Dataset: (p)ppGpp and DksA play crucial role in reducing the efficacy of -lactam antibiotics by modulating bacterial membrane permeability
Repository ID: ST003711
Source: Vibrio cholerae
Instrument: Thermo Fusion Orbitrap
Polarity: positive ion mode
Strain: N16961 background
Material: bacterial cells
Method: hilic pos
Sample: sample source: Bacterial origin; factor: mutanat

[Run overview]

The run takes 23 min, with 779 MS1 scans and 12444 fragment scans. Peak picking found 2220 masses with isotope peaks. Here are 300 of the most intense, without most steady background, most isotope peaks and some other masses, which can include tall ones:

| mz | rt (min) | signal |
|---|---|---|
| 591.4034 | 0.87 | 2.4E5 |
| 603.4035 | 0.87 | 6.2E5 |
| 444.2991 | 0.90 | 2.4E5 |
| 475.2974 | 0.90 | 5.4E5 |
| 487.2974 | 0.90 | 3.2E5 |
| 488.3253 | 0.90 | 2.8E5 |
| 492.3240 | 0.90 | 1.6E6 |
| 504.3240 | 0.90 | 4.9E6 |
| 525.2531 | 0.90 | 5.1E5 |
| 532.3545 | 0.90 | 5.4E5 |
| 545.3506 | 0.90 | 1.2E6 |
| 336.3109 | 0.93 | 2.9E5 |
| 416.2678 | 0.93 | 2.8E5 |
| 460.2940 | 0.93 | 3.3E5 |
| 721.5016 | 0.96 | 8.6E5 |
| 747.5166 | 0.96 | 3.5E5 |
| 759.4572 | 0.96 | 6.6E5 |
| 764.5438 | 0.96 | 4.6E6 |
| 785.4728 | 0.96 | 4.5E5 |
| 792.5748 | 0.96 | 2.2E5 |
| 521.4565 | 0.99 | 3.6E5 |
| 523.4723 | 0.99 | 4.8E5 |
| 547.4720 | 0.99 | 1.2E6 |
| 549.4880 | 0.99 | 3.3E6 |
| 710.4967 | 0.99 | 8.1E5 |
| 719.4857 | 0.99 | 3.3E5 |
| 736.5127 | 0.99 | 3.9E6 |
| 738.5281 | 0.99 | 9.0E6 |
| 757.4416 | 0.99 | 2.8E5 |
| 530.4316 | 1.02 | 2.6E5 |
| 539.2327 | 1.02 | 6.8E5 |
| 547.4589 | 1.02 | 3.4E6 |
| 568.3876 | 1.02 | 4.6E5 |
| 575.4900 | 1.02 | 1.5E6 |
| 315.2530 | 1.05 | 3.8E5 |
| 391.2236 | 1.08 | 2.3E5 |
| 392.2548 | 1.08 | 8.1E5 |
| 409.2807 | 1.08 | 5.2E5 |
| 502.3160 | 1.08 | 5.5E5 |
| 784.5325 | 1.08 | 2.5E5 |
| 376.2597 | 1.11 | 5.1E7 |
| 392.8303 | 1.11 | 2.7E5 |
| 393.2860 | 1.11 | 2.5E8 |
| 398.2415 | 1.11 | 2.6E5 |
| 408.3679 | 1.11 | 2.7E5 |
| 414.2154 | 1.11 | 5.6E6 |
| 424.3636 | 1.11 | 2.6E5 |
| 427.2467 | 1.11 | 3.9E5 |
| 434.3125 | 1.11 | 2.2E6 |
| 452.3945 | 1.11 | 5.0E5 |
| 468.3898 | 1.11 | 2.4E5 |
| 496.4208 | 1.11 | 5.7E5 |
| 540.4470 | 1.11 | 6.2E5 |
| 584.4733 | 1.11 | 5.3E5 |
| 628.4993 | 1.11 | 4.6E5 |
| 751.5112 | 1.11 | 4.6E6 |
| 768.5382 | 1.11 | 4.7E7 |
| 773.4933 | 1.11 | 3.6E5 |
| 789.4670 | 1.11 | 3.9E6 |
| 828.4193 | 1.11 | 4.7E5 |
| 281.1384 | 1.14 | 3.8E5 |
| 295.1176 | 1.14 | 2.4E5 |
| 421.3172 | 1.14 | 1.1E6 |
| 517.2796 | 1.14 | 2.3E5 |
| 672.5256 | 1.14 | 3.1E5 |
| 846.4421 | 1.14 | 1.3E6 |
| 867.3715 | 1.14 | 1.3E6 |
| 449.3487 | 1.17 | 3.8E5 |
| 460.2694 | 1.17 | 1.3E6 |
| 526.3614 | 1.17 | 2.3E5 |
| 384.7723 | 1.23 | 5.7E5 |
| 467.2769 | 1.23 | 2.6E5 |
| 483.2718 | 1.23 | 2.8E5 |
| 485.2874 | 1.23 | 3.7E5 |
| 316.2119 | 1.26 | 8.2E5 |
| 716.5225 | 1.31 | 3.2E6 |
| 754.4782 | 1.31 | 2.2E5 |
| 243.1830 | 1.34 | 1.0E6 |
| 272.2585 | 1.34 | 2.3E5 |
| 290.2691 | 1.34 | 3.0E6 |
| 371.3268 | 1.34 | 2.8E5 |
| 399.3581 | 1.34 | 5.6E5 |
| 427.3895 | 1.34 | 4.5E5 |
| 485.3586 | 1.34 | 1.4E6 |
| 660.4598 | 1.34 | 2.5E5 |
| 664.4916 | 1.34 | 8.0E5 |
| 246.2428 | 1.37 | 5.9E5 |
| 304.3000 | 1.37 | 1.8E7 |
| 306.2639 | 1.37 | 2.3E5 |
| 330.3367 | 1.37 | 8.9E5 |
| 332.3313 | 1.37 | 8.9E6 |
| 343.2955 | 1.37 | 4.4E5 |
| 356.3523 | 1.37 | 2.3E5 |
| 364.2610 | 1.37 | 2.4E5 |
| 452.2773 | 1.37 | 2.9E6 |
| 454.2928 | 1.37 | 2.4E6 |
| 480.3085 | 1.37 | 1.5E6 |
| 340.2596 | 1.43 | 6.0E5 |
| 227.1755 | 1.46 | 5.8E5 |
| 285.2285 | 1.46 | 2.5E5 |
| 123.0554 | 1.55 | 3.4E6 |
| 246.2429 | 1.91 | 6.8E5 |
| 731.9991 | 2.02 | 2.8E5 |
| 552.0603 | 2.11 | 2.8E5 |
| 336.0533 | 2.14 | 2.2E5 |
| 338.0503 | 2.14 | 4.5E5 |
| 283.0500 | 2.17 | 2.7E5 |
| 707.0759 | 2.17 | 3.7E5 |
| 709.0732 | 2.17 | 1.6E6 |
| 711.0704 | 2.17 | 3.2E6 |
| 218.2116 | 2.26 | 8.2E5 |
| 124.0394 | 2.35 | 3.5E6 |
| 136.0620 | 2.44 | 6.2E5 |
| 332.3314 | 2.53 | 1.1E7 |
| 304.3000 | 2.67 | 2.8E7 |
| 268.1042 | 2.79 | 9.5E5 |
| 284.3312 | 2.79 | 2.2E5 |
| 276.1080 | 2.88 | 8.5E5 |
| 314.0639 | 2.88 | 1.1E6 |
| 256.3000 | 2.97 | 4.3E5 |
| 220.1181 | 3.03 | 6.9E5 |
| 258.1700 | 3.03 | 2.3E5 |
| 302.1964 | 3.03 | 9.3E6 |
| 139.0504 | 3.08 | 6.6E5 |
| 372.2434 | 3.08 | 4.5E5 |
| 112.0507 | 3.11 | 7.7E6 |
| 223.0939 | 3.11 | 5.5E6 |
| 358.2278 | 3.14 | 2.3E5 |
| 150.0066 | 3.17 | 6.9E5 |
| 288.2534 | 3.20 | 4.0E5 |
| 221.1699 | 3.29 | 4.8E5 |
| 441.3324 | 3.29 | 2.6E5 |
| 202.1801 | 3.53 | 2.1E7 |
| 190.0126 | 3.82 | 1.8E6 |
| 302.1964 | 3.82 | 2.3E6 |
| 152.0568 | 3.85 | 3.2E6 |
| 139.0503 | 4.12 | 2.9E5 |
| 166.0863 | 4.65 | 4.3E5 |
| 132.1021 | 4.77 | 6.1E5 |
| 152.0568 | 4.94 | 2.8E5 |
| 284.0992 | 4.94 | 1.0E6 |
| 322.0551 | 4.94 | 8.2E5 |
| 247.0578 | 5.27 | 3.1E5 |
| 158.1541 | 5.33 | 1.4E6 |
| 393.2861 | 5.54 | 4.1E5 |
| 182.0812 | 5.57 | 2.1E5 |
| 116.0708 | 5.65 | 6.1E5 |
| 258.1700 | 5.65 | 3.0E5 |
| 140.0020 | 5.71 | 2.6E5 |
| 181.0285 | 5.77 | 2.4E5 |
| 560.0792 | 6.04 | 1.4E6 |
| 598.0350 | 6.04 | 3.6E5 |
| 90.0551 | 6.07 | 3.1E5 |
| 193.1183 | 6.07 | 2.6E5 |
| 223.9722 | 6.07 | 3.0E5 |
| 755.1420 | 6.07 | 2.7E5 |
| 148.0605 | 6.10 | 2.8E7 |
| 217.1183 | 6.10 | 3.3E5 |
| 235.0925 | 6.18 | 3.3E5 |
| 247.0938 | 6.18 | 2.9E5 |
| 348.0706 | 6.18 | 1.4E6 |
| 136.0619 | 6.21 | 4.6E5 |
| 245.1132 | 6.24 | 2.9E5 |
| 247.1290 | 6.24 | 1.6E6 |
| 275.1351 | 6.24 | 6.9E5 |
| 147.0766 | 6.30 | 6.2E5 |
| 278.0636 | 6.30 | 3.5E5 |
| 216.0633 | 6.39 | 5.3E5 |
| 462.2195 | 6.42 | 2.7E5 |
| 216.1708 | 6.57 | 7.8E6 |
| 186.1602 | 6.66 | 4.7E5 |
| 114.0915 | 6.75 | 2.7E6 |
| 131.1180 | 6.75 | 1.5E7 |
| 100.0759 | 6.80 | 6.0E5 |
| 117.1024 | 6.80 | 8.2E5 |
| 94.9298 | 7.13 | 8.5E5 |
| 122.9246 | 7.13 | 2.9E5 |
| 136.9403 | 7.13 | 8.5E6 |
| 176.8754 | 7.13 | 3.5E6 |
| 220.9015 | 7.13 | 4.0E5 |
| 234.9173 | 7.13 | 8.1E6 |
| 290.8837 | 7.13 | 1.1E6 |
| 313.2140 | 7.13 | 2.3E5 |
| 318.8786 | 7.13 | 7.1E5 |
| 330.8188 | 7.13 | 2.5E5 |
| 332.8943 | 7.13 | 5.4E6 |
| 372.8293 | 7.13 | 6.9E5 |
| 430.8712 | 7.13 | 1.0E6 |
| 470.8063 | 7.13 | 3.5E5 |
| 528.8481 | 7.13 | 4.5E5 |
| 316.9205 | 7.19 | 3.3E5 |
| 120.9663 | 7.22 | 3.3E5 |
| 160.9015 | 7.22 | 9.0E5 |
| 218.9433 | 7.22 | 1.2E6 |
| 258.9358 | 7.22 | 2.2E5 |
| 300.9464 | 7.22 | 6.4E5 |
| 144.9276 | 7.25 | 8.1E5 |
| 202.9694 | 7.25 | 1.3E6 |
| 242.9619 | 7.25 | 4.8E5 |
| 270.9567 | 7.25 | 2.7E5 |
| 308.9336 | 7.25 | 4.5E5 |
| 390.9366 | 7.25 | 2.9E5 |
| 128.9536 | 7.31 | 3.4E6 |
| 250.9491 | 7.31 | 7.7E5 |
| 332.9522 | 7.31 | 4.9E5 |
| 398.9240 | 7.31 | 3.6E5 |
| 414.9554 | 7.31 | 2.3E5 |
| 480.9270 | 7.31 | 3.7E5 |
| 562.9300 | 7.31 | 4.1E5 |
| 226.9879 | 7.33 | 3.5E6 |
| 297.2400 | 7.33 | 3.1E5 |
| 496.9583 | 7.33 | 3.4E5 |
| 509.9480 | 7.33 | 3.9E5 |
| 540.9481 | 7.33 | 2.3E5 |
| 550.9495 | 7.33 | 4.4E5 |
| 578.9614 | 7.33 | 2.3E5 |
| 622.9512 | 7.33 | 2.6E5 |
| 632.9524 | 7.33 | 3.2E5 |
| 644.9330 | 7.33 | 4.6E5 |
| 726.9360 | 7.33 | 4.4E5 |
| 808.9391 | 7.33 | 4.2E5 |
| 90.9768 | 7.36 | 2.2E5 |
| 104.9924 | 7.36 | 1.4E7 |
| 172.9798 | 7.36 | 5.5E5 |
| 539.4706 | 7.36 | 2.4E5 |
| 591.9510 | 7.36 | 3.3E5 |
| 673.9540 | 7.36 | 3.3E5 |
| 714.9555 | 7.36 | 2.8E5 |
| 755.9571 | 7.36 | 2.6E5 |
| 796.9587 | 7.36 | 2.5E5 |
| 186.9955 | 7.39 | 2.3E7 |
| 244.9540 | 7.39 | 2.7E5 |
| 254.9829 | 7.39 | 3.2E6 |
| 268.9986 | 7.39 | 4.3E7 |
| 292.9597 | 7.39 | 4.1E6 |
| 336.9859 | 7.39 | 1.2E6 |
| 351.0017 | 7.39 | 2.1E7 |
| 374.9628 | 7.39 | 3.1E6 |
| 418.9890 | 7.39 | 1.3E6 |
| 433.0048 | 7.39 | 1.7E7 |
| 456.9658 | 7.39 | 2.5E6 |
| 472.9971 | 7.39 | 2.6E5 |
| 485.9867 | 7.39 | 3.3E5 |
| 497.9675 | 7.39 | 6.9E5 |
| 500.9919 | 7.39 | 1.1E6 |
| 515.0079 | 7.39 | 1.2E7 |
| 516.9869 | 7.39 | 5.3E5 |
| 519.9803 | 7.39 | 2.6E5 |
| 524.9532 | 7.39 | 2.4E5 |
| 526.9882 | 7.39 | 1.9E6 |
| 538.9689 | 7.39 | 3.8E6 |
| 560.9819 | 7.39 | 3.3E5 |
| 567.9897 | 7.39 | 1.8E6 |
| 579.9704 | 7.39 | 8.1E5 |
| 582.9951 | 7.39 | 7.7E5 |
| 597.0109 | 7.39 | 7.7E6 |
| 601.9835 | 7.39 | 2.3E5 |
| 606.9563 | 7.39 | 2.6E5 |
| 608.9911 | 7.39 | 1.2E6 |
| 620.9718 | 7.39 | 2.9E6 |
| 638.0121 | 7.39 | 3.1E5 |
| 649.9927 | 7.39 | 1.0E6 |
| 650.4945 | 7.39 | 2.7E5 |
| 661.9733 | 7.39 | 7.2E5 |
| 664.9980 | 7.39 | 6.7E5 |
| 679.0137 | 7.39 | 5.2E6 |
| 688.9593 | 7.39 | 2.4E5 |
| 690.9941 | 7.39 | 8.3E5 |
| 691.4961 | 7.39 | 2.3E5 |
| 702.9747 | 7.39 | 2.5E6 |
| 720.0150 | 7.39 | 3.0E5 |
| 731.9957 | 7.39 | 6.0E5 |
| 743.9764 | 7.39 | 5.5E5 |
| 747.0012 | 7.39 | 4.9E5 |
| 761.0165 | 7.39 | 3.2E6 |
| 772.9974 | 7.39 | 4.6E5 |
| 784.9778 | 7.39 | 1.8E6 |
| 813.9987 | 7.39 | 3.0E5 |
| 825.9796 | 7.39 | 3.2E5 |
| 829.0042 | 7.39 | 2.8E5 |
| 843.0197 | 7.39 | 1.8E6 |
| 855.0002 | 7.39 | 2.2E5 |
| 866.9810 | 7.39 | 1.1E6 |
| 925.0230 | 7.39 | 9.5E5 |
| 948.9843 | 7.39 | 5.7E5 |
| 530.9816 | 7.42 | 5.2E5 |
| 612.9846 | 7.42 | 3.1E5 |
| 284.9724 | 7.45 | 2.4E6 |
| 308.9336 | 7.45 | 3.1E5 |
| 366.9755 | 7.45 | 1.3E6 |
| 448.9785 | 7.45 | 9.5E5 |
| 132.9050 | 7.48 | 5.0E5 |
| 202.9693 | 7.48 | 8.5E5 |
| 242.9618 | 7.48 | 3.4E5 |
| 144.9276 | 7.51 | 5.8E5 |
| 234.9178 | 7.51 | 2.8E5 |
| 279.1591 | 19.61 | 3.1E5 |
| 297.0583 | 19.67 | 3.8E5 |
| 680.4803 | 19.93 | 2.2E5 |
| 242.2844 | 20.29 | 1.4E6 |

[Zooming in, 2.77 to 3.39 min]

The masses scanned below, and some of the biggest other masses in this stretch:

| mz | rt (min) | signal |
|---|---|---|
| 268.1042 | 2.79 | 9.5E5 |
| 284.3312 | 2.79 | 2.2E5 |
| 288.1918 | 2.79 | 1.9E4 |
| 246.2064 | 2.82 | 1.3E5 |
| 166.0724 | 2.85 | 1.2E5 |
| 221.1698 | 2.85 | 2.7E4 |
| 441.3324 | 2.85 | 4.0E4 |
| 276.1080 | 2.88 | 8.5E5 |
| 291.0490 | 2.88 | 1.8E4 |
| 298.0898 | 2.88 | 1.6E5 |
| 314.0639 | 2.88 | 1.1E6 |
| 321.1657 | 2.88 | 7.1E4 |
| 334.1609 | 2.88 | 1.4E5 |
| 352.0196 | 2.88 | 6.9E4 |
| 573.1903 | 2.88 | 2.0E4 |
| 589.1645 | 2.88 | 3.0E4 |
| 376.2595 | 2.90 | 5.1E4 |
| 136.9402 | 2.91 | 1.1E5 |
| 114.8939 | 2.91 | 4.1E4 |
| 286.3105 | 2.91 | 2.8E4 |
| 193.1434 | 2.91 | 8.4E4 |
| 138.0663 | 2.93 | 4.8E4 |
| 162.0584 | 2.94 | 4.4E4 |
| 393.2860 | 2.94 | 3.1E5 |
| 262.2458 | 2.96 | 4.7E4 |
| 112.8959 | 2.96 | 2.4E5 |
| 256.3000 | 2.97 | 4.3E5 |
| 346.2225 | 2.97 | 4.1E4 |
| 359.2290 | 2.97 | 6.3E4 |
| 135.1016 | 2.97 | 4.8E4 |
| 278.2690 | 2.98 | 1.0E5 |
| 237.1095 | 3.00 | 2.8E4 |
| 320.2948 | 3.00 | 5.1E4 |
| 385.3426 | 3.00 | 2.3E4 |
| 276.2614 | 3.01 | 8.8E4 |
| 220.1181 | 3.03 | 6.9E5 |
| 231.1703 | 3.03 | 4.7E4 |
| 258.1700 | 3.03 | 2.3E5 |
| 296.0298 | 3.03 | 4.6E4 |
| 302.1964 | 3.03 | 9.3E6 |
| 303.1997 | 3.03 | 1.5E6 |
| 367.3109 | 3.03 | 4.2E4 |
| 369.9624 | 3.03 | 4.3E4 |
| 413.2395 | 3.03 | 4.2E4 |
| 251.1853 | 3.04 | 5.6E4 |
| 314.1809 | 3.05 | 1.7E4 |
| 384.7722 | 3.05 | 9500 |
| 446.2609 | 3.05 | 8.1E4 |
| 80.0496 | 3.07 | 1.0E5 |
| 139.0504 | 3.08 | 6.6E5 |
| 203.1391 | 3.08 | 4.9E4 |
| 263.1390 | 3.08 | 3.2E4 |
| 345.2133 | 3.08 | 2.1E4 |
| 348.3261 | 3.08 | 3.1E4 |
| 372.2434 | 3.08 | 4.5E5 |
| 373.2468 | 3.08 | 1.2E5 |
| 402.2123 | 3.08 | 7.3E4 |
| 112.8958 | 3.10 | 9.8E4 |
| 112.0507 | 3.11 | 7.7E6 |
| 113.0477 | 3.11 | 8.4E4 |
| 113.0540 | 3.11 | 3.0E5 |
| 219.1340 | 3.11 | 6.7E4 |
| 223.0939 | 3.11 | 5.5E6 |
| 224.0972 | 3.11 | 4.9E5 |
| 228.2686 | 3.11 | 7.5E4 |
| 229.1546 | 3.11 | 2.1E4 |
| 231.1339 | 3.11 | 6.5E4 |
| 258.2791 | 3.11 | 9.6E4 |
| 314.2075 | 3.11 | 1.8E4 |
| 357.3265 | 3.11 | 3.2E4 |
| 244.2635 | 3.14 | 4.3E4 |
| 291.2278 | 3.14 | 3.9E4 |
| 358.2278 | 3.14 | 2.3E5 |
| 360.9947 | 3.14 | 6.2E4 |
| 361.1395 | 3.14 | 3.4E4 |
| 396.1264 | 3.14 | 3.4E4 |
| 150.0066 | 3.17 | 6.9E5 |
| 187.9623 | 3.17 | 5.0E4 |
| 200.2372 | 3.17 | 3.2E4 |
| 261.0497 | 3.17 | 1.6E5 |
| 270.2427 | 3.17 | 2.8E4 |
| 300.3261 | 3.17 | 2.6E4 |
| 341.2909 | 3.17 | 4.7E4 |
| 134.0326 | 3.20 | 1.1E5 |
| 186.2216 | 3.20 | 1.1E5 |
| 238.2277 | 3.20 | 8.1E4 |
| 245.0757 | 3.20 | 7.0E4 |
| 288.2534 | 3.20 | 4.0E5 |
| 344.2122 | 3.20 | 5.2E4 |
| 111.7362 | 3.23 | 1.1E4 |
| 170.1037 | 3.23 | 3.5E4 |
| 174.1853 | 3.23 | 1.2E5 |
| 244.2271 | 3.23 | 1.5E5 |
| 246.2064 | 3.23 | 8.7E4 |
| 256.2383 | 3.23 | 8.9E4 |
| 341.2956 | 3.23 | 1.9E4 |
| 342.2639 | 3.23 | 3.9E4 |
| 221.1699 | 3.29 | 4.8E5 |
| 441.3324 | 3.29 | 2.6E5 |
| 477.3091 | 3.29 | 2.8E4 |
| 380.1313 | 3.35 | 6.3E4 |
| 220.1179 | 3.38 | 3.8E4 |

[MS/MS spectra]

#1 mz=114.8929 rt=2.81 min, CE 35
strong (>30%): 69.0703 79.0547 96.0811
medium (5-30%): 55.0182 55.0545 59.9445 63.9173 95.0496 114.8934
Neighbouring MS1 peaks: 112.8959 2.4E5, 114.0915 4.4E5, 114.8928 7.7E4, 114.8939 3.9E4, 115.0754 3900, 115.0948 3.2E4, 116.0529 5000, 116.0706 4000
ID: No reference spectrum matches. No confident formula. The spectrum may be mixed.

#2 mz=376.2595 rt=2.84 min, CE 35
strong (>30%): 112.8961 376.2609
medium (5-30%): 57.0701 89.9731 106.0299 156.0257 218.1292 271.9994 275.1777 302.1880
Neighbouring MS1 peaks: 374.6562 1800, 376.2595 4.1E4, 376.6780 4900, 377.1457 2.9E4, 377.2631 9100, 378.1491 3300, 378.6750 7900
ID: Ion formula C21H34N3O3+; adduct and structure open. This scan alone may not settle the call.

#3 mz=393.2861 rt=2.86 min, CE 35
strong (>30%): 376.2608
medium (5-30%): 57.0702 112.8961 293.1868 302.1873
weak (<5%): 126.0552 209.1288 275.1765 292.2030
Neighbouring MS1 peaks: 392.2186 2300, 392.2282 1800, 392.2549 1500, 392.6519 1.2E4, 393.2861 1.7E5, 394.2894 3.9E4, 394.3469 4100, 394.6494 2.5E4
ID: Tentatively CC(C)(C)C(=O)Nc1cc(NC(=O)C(C)(C)C)cc(NC(=O)C(C)(C)C)c1 (C21H33N3O3, [M+NH4]+). Confidence 0.64. Likely class: Benzene and substituted derivatives.
Annotated peaks: 376.2608: C21H34N3O3+; 293.1868: C16H25N2O3+; 57.0702: C4H9+
Candidates for C21H33N3O3 [M+NH4]+, with the chance of each: CC(C)(C)C(=O)Nc1cc(NC(=O)C(C)(C)C)cc(NC(=O)C(C)(C)C)c1: 64%; N-[3,5-bis(2-methylbutanoylamino)phenyl]-2-methylbutanamide, CCC(C)C(=O)Nc1cc(NC(=O)C(C)CC)cc(NC(=O)C(C)CC)c1: 5%; something else: 31%

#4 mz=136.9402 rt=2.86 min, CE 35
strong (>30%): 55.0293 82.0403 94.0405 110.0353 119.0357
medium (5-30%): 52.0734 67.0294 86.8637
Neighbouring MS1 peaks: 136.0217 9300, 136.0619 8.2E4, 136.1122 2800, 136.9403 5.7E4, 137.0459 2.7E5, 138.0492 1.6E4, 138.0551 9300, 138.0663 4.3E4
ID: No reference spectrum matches. No confident formula. The spectrum may be mixed.

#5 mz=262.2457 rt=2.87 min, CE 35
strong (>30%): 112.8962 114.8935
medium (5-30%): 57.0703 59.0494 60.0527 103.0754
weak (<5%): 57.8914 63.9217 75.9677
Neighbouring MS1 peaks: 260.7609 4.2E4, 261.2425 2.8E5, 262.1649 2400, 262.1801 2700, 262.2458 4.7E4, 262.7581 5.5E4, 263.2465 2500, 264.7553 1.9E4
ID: Ion formula C15H33O3+; adduct and structure open. What was isolated is the M+1 isotope of that ion. The spectrum may be mixed.

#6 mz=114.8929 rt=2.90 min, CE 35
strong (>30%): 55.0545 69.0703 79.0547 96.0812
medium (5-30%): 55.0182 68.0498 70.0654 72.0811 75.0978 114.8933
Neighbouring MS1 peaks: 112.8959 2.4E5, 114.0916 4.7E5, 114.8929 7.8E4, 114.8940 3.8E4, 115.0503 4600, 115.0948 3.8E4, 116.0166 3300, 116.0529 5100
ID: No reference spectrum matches. No confident formula. The spectrum may be mixed.

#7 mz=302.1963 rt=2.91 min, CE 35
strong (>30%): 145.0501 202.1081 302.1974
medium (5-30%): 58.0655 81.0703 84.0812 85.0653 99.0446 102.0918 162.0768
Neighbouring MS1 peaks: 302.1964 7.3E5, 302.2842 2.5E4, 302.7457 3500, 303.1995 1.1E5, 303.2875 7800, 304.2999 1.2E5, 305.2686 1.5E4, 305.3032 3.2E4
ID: [M+H]+ of C15H27NO5, probably CC1(C)CC(O)CC(C)(C)N1CCOC(=O)CCC(=O)O. Confidence 0.72.
Annotated peaks: 302.1974: precursor; 202.1081: C9H16NO4+; 162.0768: C6H12NO4+; 145.0501: C6H9O4+ from *CCOC(=O)CCC(=O)O; 102.0918: C5H12NO+; 99.0446: C5H7O2+; 85.0653: C5H9O+; 84.0812: C5H10N+ tetrahydropyridinium (piperidine type); 81.0703: C6H9+; 58.0655: C3H8N+
Candidates for C15H27NO5 [M+H]+, with the chance of each: CC1(C)CC(O)CC(C)(C)N1CCOC(=O)CCC(=O)O: 72%; something else: 28%

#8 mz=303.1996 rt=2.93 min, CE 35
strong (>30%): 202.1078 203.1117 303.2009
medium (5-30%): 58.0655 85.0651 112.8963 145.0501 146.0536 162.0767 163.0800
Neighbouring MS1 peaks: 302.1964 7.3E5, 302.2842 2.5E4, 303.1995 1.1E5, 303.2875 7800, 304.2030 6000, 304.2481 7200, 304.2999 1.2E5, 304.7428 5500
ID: Ion formula C15H28NO5+; adduct and structure open. What was isolated is the M+1 isotope of that ion. Confidence 0.97.

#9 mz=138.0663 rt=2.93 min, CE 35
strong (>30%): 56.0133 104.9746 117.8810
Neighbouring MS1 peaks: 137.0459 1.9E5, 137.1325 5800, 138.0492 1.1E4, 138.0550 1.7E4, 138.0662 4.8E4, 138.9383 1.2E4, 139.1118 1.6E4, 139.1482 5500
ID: Ion formula C6H8N3O+; adduct and structure open.

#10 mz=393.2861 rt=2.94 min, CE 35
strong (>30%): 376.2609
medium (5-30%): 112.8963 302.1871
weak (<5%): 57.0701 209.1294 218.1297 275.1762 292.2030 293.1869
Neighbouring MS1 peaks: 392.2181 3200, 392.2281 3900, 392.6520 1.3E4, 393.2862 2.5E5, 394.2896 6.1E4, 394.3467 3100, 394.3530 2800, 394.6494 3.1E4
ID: Tentatively CC(C)(C)C(=O)Nc1cc(NC(=O)C(C)(C)C)cc(NC(=O)C(C)(C)C)c1 (C21H33N3O3, [M+NH4]+). Confidence 0.65.
Annotated peaks: 376.2609: C21H34N3O3+; 292.2030: C16H26N3O2+; 209.1294: C11H17N2O2+; 57.0701: C4H9+
Candidates for C21H33N3O3 [M+NH4]+, with the chance of each: CC(C)(C)C(=O)Nc1cc(NC(=O)C(C)(C)C)cc(NC(=O)C(C)(C)C)c1: 65%; N-[3,5-bis(2-methylbutanoylamino)phenyl]-2-methylbutanamide, CCC(C)C(=O)Nc1cc(NC(=O)C(C)CC)cc(NC(=O)C(C)CC)c1: 5%; something else: 30%

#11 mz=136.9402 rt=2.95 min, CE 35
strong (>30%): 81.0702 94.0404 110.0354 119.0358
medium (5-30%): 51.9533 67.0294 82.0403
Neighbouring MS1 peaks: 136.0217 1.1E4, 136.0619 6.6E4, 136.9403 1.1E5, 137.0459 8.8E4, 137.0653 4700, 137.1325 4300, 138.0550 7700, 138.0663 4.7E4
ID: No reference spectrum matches. No confident formula.

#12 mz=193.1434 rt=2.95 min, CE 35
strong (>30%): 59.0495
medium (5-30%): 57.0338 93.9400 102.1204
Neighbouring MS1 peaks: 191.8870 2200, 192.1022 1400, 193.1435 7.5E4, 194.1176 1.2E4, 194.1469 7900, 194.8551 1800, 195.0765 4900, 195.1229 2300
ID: C9H21O4+; most likely C9H20O4 as [M+H]+. No structure assigned. Confidence 0.76.
Annotated peaks: 59.0495: C3H7O+; 57.0338: C3H5O+
Candidates for C9H20O4 [M+H]+, with the chance of each: 2-[2-(2-hydroxypropoxy)propoxy]propan-1-ol, CC(O)COC(C)COC(C)CO: 11%; 2-[2-(3-hydroxypropoxy)propoxy]propan-1-ol, CC(CO)OCC(C)OCCCO: 3%; something else: 86%

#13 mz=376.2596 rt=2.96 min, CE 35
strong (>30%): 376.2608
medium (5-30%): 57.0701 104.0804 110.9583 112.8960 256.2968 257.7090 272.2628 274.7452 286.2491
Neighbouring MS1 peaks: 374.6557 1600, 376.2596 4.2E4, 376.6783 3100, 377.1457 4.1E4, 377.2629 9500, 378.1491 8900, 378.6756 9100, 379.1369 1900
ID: Ion formula C21H34N3O3+; adduct and structure open. This scan alone may not settle the call.

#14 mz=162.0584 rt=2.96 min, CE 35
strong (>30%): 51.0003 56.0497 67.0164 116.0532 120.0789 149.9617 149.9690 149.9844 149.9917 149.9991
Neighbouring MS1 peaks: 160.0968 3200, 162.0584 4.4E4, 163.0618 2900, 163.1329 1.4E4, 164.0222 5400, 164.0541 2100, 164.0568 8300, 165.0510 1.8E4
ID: Best ion formula, uncertain: C6H12NO2S+. Much of the strong signal is not assigned to this ion.

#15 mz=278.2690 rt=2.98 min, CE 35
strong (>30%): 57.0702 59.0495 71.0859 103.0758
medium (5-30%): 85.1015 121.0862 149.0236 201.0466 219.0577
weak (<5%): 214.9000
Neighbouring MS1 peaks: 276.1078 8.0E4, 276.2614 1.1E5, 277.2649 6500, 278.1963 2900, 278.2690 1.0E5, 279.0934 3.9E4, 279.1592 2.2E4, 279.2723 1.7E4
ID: Tentatively 1-[2-(2-methoxyethoxy)ethoxy]decane, CCCCCCCCCCOCCOCCOC or a related isomer (C15H32O3, [M+NH4]+). Confidence 0.52.
Annotated peaks: 121.0862: C5H13O3+; 103.0758: C5H11O2+; 85.1015: C6H13+; 71.0859: C5H11+; 59.0495: C3H7O+; 57.0702: C4H9+

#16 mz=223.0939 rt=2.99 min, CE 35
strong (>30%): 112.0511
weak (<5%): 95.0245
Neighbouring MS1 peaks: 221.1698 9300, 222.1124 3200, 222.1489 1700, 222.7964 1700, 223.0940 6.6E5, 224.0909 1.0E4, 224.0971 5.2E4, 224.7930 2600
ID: Ion formula C8H11N6O2+; adduct and structure open. Confidence 1.00.
Annotated peaks: 112.0511: C4H6N3O+

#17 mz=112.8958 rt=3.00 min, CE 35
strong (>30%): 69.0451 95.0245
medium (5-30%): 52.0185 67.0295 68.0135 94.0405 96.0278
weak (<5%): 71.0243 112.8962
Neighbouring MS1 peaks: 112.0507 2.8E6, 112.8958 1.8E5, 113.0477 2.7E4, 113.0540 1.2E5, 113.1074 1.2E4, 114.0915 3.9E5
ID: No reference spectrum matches. No confident formula.

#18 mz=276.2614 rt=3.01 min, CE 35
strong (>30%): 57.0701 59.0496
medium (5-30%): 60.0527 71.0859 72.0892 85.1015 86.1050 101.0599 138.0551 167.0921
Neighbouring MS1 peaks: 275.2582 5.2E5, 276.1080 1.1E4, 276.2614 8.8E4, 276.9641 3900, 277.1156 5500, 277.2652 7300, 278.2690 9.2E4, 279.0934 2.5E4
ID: C16H35O3+; most likely C16H34O3 as [M+H]+. No structure assigned. What was isolated is the M+1 isotope of that ion. Confidence 0.90.

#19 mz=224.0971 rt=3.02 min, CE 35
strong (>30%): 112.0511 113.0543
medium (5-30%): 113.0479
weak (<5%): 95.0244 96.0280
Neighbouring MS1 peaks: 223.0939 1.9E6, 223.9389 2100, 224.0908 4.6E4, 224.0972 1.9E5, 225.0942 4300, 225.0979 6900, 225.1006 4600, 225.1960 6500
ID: Ion formula C8H11N6O2+; adduct and structure open. What was isolated is the M+1 isotope of that ion. Confidence 0.98.

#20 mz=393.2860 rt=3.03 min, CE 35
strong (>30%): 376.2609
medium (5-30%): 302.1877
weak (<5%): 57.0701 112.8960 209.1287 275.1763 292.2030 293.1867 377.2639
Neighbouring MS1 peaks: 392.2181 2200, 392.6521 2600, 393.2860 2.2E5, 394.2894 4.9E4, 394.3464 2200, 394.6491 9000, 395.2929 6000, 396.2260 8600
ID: Tentatively CC(C)(C)C(=O)Nc1cc(NC(=O)C(C)(C)C)cc(NC(=O)C(C)(C)C)c1 (C21H33N3O3, [M+NH4]+). Confidence 0.66.
Annotated peaks: 376.2609: C21H34N3O3+
Candidates for C21H33N3O3 [M+NH4]+, with the chance of each: CC(C)(C)C(=O)Nc1cc(NC(=O)C(C)(C)C)cc(NC(=O)C(C)(C)C)c1: 66%; N-[3,5-bis(2-methylbutanoylamino)phenyl]-2-methylbutanamide, CCC(C)C(=O)Nc1cc(NC(=O)C(C)CC)cc(NC(=O)C(C)CC)c1: 5%; something else: 29%

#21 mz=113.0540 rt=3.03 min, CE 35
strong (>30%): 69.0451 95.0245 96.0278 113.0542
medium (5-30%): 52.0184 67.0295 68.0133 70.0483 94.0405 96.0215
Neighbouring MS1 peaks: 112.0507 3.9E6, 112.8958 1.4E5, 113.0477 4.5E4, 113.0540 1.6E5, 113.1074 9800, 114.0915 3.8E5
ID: [M+H]+ of C4H5N3O, probably Cytosine, N=c1ccnc(O)[nH]1. What was isolated is the M+1 isotope of that ion. Confidence 0.85. The spectrum may be mixed.

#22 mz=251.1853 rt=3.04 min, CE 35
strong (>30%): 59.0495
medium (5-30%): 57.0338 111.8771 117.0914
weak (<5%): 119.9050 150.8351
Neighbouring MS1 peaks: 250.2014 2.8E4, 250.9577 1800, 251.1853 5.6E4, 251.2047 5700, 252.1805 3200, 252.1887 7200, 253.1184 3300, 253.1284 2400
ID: Tentatively Tetrapropylene glycol, CC(O)COC(C)COC(C)COC(C)CO or a related isomer (C12H26O5, [M+H]+). Confidence 0.51.
Annotated peaks: 117.0914: C6H13O2+; 59.0495: C3H7O+; 57.0338: C3H5O+
Candidates for C12H26O5 [M+H]+, with the chance of each: Tetrapropylene glycol, CC(O)COC(C)COC(C)COC(C)CO: 38%; CC(O)COCC(C)OC(C)COCC(C)O: 7%; 1-[2-[2-(2-hydroxypropoxy)propoxy]propoxy]propan-2-ol, CC(O)COCC(C)OCC(C)OCC(C)O: 6%; 3-[3-[3-(3-hydroxypropoxy)propoxy]propoxy]propan-1-ol, OCCCOCCCOCCCOCCCO: 4%; something else: 45%

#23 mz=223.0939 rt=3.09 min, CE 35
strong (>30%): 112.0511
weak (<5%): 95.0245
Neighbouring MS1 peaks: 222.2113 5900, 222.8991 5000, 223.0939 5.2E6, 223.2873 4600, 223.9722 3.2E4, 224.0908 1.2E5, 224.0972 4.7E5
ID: Ion formula C8H11N6O2+; adduct and structure open. Confidence 1.00.
Annotated peaks: 112.0511: C4H6N3O+

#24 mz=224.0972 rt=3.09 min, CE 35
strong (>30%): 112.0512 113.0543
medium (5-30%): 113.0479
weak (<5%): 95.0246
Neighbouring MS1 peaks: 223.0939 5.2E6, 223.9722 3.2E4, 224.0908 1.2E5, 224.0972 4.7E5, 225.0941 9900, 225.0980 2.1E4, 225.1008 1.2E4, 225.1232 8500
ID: Ion formula C8H11N6O2+; adduct and structure open. What was isolated is the M+1 isotope of that ion. Confidence 0.98.

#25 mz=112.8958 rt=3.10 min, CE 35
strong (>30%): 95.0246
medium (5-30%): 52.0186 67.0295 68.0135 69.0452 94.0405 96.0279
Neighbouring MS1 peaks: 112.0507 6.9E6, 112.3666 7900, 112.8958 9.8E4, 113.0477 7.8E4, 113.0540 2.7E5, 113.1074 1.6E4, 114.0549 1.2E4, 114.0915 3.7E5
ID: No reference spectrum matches. No confident formula. The spectrum may be mixed.

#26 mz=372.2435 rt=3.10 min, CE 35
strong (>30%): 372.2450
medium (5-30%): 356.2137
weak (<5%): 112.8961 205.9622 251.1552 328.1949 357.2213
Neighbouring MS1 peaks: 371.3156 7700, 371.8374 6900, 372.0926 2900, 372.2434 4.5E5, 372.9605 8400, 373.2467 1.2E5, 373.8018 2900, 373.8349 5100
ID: Ion formula C25H30N3+; adduct and structure open. Confidence 1.00.
Annotated peaks: 372.2450: precursor; 357.2213: C24H27N3+•; 356.2137: C24H26N3+; 251.1552: C17H19N2+

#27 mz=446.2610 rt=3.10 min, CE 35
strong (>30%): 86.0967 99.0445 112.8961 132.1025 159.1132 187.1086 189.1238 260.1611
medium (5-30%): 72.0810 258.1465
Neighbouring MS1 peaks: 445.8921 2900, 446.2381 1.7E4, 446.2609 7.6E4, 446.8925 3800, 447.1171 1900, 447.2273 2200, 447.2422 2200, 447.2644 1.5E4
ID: C19H36N5O7+; most likely C19H35N5O7 as [M+H]+. No structure assigned. Confidence 0.94.
Annotated peaks: 260.1611: C11H22N3O4+; 258.1465: C11H20N3O4+; 189.1238: C8H17N2O3+; 187.1086: C8H15N2O3+; 159.1132: C7H15N2O2+; 132.1025: C6H14NO2+; 99.0445: C5H7O2+; 86.0967: C5H12N+; 72.0810: C4H10N+

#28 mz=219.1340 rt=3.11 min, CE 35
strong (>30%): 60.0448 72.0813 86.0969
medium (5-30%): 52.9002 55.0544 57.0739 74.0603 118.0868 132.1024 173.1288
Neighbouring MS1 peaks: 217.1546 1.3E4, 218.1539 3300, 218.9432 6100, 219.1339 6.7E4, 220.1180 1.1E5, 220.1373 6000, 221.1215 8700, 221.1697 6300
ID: C9H19N2O4+; most likely C9H18N2O4 as [M+H]+. No structure assigned. Confidence 0.96.
Annotated peaks: 173.1288: C8H17N2O2+; 132.1024: C6H14NO2+; 118.0868: C5H12NO2+; 86.0969: C5H12N+; 74.0603: C3H8NO+; 72.0813: C4H10N+; 60.0448: C2H6NO+; 55.0544: C4H7+
Candidates for C9H18N2O4 [M+H]+, with the chance of each: isoleucylserine, CCC(C)C(N)C(=O)NC(CO)C(=O)O: 26%; Leu-Ser, CC(C)CC(N)C(=O)NC(CO)C(=O)O: 6%; something else: 68%

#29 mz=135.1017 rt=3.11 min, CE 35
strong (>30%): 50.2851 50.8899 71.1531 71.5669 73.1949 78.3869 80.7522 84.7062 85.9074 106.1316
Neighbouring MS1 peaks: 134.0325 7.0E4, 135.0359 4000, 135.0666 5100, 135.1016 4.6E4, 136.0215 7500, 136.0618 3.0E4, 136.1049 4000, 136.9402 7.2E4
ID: Ion formula C6H15O3+; adduct and structure open. This scan alone may not settle the call. Much of the strong signal is not assigned to this ion.

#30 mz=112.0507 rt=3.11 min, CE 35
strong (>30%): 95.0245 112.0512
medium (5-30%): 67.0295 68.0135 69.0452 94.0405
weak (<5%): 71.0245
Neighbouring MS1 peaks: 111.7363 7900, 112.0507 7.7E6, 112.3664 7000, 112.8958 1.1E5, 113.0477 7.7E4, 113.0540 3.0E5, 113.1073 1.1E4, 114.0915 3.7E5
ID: Appears at about the same time as scan 16, which has this ion among its fragments, so it may be a piece broken off in the ion source. Without that clue: C4H5N3O, seen as [M+H]+. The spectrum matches Cytosine, N=c1ccnc(O)[nH]1 (MSI level 2).
Annotated peaks: 112.0512: precursor; 95.0245: C4H3N2O+; 94.0405: C4H4N3+; 71.0245: C2H3N2O+; 69.0452: C3H5N2+; 68.0135: C3H2NO+; 67.0295: C3H3N2+

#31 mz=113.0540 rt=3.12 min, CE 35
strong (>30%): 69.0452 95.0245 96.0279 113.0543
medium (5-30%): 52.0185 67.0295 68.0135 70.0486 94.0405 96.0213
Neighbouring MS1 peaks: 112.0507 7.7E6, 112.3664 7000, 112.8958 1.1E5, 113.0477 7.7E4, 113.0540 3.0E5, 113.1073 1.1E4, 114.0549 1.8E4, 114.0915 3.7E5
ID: [M+H]+ of C4H5N3O, probably Cytosine, N=c1ccnc(O)[nH]1. What was isolated is the M+1 isotope of that ion. Confidence 0.85.

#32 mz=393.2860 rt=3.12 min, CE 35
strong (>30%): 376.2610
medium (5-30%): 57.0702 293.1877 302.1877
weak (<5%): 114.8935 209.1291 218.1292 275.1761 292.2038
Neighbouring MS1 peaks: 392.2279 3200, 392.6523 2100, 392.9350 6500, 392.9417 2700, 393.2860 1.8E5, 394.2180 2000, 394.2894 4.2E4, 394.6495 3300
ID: Tentatively CC(C)(C)C(=O)Nc1cc(NC(=O)C(C)(C)C)cc(NC(=O)C(C)(C)C)c1 (C21H33N3O3, [M+NH4]+). Confidence 0.65.
Annotated peaks: 376.2610: C21H34N3O3+; 293.1877: C16H25N2O3+; 292.2038: C16H26N3O2+; 209.1291: C11H17N2O2+; 57.0702: C4H9+
Candidates for C21H33N3O3 [M+NH4]+, with the chance of each: CC(C)(C)C(=O)Nc1cc(NC(=O)C(C)(C)C)cc(NC(=O)C(C)(C)C)c1: 65%; N-[3,5-bis(2-methylbutanoylamino)phenyl]-2-methylbutanamide, CCC(C)C(=O)Nc1cc(NC(=O)C(C)CC)cc(NC(=O)C(C)CC)c1: 5%; something else: 30%

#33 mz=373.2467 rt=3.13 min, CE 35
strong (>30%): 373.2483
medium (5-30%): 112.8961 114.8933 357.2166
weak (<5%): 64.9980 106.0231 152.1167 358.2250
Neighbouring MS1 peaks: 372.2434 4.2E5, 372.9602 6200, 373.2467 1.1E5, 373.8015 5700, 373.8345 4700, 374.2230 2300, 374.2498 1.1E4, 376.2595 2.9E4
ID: Best ion formula, uncertain: C25H30N3+. What was isolated is the M+1 isotope of that ion.

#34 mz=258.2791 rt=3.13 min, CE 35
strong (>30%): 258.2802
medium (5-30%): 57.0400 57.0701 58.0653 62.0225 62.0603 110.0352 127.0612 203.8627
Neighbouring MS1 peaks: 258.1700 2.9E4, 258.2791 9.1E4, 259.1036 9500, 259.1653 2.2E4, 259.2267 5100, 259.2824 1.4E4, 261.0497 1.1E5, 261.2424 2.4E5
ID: Ion formula C16H36NO+; adduct and structure open. Confidence 0.96.
Annotated peaks: 258.2802: precursor; 62.0603: C2H8NO+; 58.0653: C3H8N+; 57.0701: C4H9+

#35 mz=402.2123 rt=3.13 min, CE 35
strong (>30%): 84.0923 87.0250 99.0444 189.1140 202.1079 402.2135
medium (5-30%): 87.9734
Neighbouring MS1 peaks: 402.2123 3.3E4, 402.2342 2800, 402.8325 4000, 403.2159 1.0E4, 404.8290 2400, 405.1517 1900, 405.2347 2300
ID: C19H32NO8+; most likely C19H31NO8 as [M+H]+. No structure assigned. This scan alone may not settle the call. Confidence 0.92.
Annotated peaks: 402.2135: precursor; 202.1079: C9H16NO4+; 189.1140: C9H17O4+; 99.0444: C5H7O2+
Candidates for C19H31NO8 [M+H]+, with the chance of each: CC1(C)CC(OC(=O)CCC(=O)O)CC(C)(C)N1CCOC(=O)CCC(=O)O (in silico): 20%; something else: 80%

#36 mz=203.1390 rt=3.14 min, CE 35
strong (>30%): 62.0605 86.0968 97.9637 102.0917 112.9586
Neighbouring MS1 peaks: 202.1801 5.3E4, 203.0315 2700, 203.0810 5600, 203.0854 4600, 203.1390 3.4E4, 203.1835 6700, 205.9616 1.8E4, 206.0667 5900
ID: Ion formula C9H19N2O3+; adduct and structure open. Confidence 0.93.
Annotated peaks: 102.0917: C5H12NO+; 86.0968: C5H12N+; 62.0605: C2H8NO+
Candidates for C9H18N2O3 [M+H]+, with the chance of each: Leu-ala, CC(C)CC(N)C(=O)NC(C)C(=O)O: 15%; Ala-Ile, CCC(C)C(NC(=O)C(C)N)C(=O)O: 4%; something else: 81%

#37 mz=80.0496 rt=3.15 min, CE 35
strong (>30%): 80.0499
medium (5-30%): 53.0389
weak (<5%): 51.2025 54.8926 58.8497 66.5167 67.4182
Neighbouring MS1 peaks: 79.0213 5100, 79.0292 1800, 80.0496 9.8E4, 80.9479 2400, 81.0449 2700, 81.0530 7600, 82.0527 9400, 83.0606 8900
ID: Ion formula C5H6N+; adduct and structure open. This scan alone may not settle the call. Confidence 0.97.
Annotated peaks: 80.0499: precursor; 53.0389: C4H5+

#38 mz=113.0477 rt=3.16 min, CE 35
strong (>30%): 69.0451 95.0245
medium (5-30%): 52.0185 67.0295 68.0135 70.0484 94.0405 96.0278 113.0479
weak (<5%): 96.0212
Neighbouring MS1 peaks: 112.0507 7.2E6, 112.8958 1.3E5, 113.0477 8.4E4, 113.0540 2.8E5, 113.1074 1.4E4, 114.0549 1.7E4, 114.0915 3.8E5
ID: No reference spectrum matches. No confident formula. The spectrum may be mixed.

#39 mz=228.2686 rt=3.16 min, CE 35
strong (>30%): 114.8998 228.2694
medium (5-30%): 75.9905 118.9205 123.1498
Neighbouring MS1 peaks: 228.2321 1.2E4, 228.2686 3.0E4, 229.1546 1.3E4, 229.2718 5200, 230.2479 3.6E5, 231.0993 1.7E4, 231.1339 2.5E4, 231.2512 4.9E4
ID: Best ion formula, uncertain: C15H34N+.

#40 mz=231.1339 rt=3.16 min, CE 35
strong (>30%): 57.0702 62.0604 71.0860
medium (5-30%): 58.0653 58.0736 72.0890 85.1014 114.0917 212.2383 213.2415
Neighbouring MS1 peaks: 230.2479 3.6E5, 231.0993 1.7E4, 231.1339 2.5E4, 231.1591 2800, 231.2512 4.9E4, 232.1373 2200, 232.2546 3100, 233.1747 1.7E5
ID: Best ion formula, uncertain: C10H19N2O4+. Confidence 0.64. The spectrum may be mixed.
Annotated peaks: 114.0917: C6H12NO+; 85.1014: C6H13+; 71.0860: C5H11+; 62.0604: C2H8NO+; 58.0653: C3H8N+; 57.0702: C4H9+

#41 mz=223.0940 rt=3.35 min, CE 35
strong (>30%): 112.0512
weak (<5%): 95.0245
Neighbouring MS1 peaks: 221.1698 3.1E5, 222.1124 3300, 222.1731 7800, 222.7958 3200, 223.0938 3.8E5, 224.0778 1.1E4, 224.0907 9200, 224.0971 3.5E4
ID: This mass peaks at the same time as that of scan 30, and the two masses fit one molecule, C4H5N3O, as [M+H]+ there and [2M+H]+ here. That would make the ion C8H11N6O2+.
Annotated peaks: 112.0512: C4H6N3O+

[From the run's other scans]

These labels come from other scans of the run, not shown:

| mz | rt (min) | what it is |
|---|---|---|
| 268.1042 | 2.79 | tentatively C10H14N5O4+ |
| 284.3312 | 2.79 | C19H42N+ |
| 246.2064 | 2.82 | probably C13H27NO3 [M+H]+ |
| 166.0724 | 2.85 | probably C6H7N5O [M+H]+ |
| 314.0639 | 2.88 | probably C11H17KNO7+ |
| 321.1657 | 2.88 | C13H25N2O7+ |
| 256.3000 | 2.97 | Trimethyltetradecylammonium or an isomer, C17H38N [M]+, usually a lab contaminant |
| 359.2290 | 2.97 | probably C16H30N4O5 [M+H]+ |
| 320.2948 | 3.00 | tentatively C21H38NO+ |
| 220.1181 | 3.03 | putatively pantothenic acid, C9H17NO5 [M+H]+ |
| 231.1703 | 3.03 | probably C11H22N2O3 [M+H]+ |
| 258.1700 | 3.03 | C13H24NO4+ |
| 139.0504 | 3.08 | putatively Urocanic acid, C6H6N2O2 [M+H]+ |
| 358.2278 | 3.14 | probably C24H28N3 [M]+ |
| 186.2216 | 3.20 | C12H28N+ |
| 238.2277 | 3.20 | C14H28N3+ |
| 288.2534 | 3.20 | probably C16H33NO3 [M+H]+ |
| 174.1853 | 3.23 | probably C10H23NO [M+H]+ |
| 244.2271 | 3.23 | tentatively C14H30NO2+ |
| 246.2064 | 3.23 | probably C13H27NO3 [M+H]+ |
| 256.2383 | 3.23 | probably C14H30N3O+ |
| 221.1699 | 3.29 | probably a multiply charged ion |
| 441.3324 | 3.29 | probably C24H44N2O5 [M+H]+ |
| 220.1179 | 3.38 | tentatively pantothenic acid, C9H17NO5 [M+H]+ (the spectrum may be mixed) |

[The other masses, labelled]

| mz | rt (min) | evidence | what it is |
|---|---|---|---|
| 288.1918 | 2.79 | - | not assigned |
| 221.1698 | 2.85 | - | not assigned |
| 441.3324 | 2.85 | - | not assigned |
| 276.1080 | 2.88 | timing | probably [M+H]+ of the molecule that gives 314.0639 (C11H17NO7) |
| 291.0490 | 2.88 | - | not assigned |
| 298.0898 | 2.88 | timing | probably [M+Na]+ of the molecule that gives 314.0639 (C11H17NO7) |
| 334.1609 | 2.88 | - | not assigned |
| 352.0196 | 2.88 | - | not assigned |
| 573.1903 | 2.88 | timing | probably [2M+Na]+ of the molecule that gives 314.0639 (C11H17NO7) |
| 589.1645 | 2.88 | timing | probably [2M+K]+ of the molecule that gives 314.0639 (C11H17NO7) |
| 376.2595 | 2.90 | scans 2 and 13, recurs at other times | probably C21H34N3O3+ (perhaps background, or a peak's tail) |
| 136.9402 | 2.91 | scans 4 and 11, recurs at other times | not assigned (perhaps background, or a peak's tail) |
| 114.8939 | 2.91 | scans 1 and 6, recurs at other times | not assigned (perhaps background, or a peak's tail) |
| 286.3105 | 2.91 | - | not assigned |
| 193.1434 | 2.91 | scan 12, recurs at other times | probably C9H20O4 [M+H]+ (perhaps background, or a peak's tail) |
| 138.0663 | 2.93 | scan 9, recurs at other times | probably C6H8N3O+ (perhaps background, or a peak's tail) |
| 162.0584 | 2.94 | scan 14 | tentatively C6H12NO2S+ (the spectrum may be mixed) |
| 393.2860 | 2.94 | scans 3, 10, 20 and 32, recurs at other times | tentatively CC(C)(C)C(=O)Nc1cc(NC(=O)C(C)(C)C)cc(NC(=O)C(C)(C)C)c1, C21H33N3O3 [M+NH4]+, usually a lab contaminant (perhaps background, or a peak's tail) |
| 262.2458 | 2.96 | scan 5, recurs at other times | perhaps an isotope peak of C15H33O3+ (perhaps background, or a peak's tail) |
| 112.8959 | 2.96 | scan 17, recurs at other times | not assigned (perhaps background, or a peak's tail) |
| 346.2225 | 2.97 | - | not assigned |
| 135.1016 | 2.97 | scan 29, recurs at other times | probably C6H15O3+ (the spectrum may be mixed) (perhaps background, or a peak's tail) |
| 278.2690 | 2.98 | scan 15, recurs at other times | tentatively 1-[2-(2-methoxyethoxy)ethoxy]decane or an isomer, C15H32O3 [M+NH4]+, usually a lab contaminant (perhaps background, or a peak's tail) |
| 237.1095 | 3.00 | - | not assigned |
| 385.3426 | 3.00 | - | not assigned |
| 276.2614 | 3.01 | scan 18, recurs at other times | perhaps an isotope peak of C16H35O3+ (perhaps background, or a peak's tail) |
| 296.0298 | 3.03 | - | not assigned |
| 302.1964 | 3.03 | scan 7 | likely CC1(C)CC(O)CC(C)(C)N1CCOC(=O)CCC(=O)O, C15H27NO5 [M+H]+, usually a lab contaminant |
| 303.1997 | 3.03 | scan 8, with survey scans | probably an isotope peak of 302.1964 |
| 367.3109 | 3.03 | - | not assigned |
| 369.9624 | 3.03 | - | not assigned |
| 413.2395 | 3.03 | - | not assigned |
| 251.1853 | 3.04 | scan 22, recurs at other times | tentatively Tetrapropylene glycol or an isomer, C12H26O5 [M+H]+, usually a lab contaminant (perhaps background, or a peak's tail) |
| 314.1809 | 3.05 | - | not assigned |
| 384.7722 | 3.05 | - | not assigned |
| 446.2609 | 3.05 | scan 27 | probably C19H35N5O7 [M+H]+ |
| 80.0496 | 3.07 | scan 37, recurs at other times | probably C5H6N+ (perhaps background, or a peak's tail) |
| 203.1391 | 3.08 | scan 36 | C9H19N2O3+ |
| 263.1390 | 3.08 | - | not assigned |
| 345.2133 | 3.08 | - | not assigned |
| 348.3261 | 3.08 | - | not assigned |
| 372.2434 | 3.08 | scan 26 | C25H30N3+ |
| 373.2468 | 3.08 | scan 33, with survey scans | probably an isotope peak of 372.2434 |
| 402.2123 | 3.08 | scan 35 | probably C19H31NO8 [M+H]+ |
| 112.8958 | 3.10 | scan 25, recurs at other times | not assigned (perhaps background, or a peak's tail) |
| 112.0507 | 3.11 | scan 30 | putatively Cytosine, C4H5N3O [M+H]+ |
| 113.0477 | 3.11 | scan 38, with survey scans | probably an isotope peak of 112.0507 |
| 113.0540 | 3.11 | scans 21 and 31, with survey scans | probably an isotope peak of 112.0507 |
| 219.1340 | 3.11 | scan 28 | probably C9H18N2O4 [M+H]+ |
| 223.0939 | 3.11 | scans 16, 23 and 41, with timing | probably [2M+H]+ of the molecule that gives 112.0507 (putatively Cytosine) |
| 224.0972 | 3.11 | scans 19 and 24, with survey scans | probably an isotope peak of 223.0939 |
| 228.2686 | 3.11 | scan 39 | tentatively C15H34N+ |
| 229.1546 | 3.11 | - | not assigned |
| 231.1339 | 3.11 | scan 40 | tentatively C10H19N2O4+ (the spectrum may be mixed) |
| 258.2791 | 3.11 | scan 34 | C16H36NO+ |
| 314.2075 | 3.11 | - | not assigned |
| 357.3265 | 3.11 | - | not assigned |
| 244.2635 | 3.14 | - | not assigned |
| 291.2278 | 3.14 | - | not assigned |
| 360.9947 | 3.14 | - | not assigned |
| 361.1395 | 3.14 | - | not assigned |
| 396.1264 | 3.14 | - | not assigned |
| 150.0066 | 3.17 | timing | probably [M+K]+ of the molecule that gives 112.0507 (putatively Cytosine) |
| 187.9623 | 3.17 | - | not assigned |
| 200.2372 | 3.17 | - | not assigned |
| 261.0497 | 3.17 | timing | probably [2M+K]+ of the molecule that gives 112.0507 (putatively Cytosine) |
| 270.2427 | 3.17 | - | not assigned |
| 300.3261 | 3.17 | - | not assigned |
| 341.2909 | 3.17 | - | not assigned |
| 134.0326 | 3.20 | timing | probably [M+Na]+ of the molecule that gives 112.0507 (putatively Cytosine) |
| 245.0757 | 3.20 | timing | probably [2M+Na]+ of the molecule that gives 112.0507 (putatively Cytosine) |
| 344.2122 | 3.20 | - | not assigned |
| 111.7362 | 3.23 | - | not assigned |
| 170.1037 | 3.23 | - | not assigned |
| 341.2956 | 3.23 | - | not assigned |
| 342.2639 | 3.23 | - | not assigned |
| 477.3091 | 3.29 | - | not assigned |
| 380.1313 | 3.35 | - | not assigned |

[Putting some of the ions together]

- At 2.88 min, 5 masses probably come from one molecule, C11H17NO7: 314.0639 [M+K]+, 276.1080 [M+H]+, 298.0898 [M+Na]+, 573.1903 [2M+Na]+ and 589.1645 [2M+K]+.
- At 3.11 min, 6 masses probably come from one molecule, putatively Cytosine (C4H5N3O): 112.0507 [M+H]+, 134.0326 [M+Na]+, 150.0066 [M+K]+, 223.0939 [2M+H]+, 245.0757 [2M+Na]+ and 261.0497 [2M+K]+.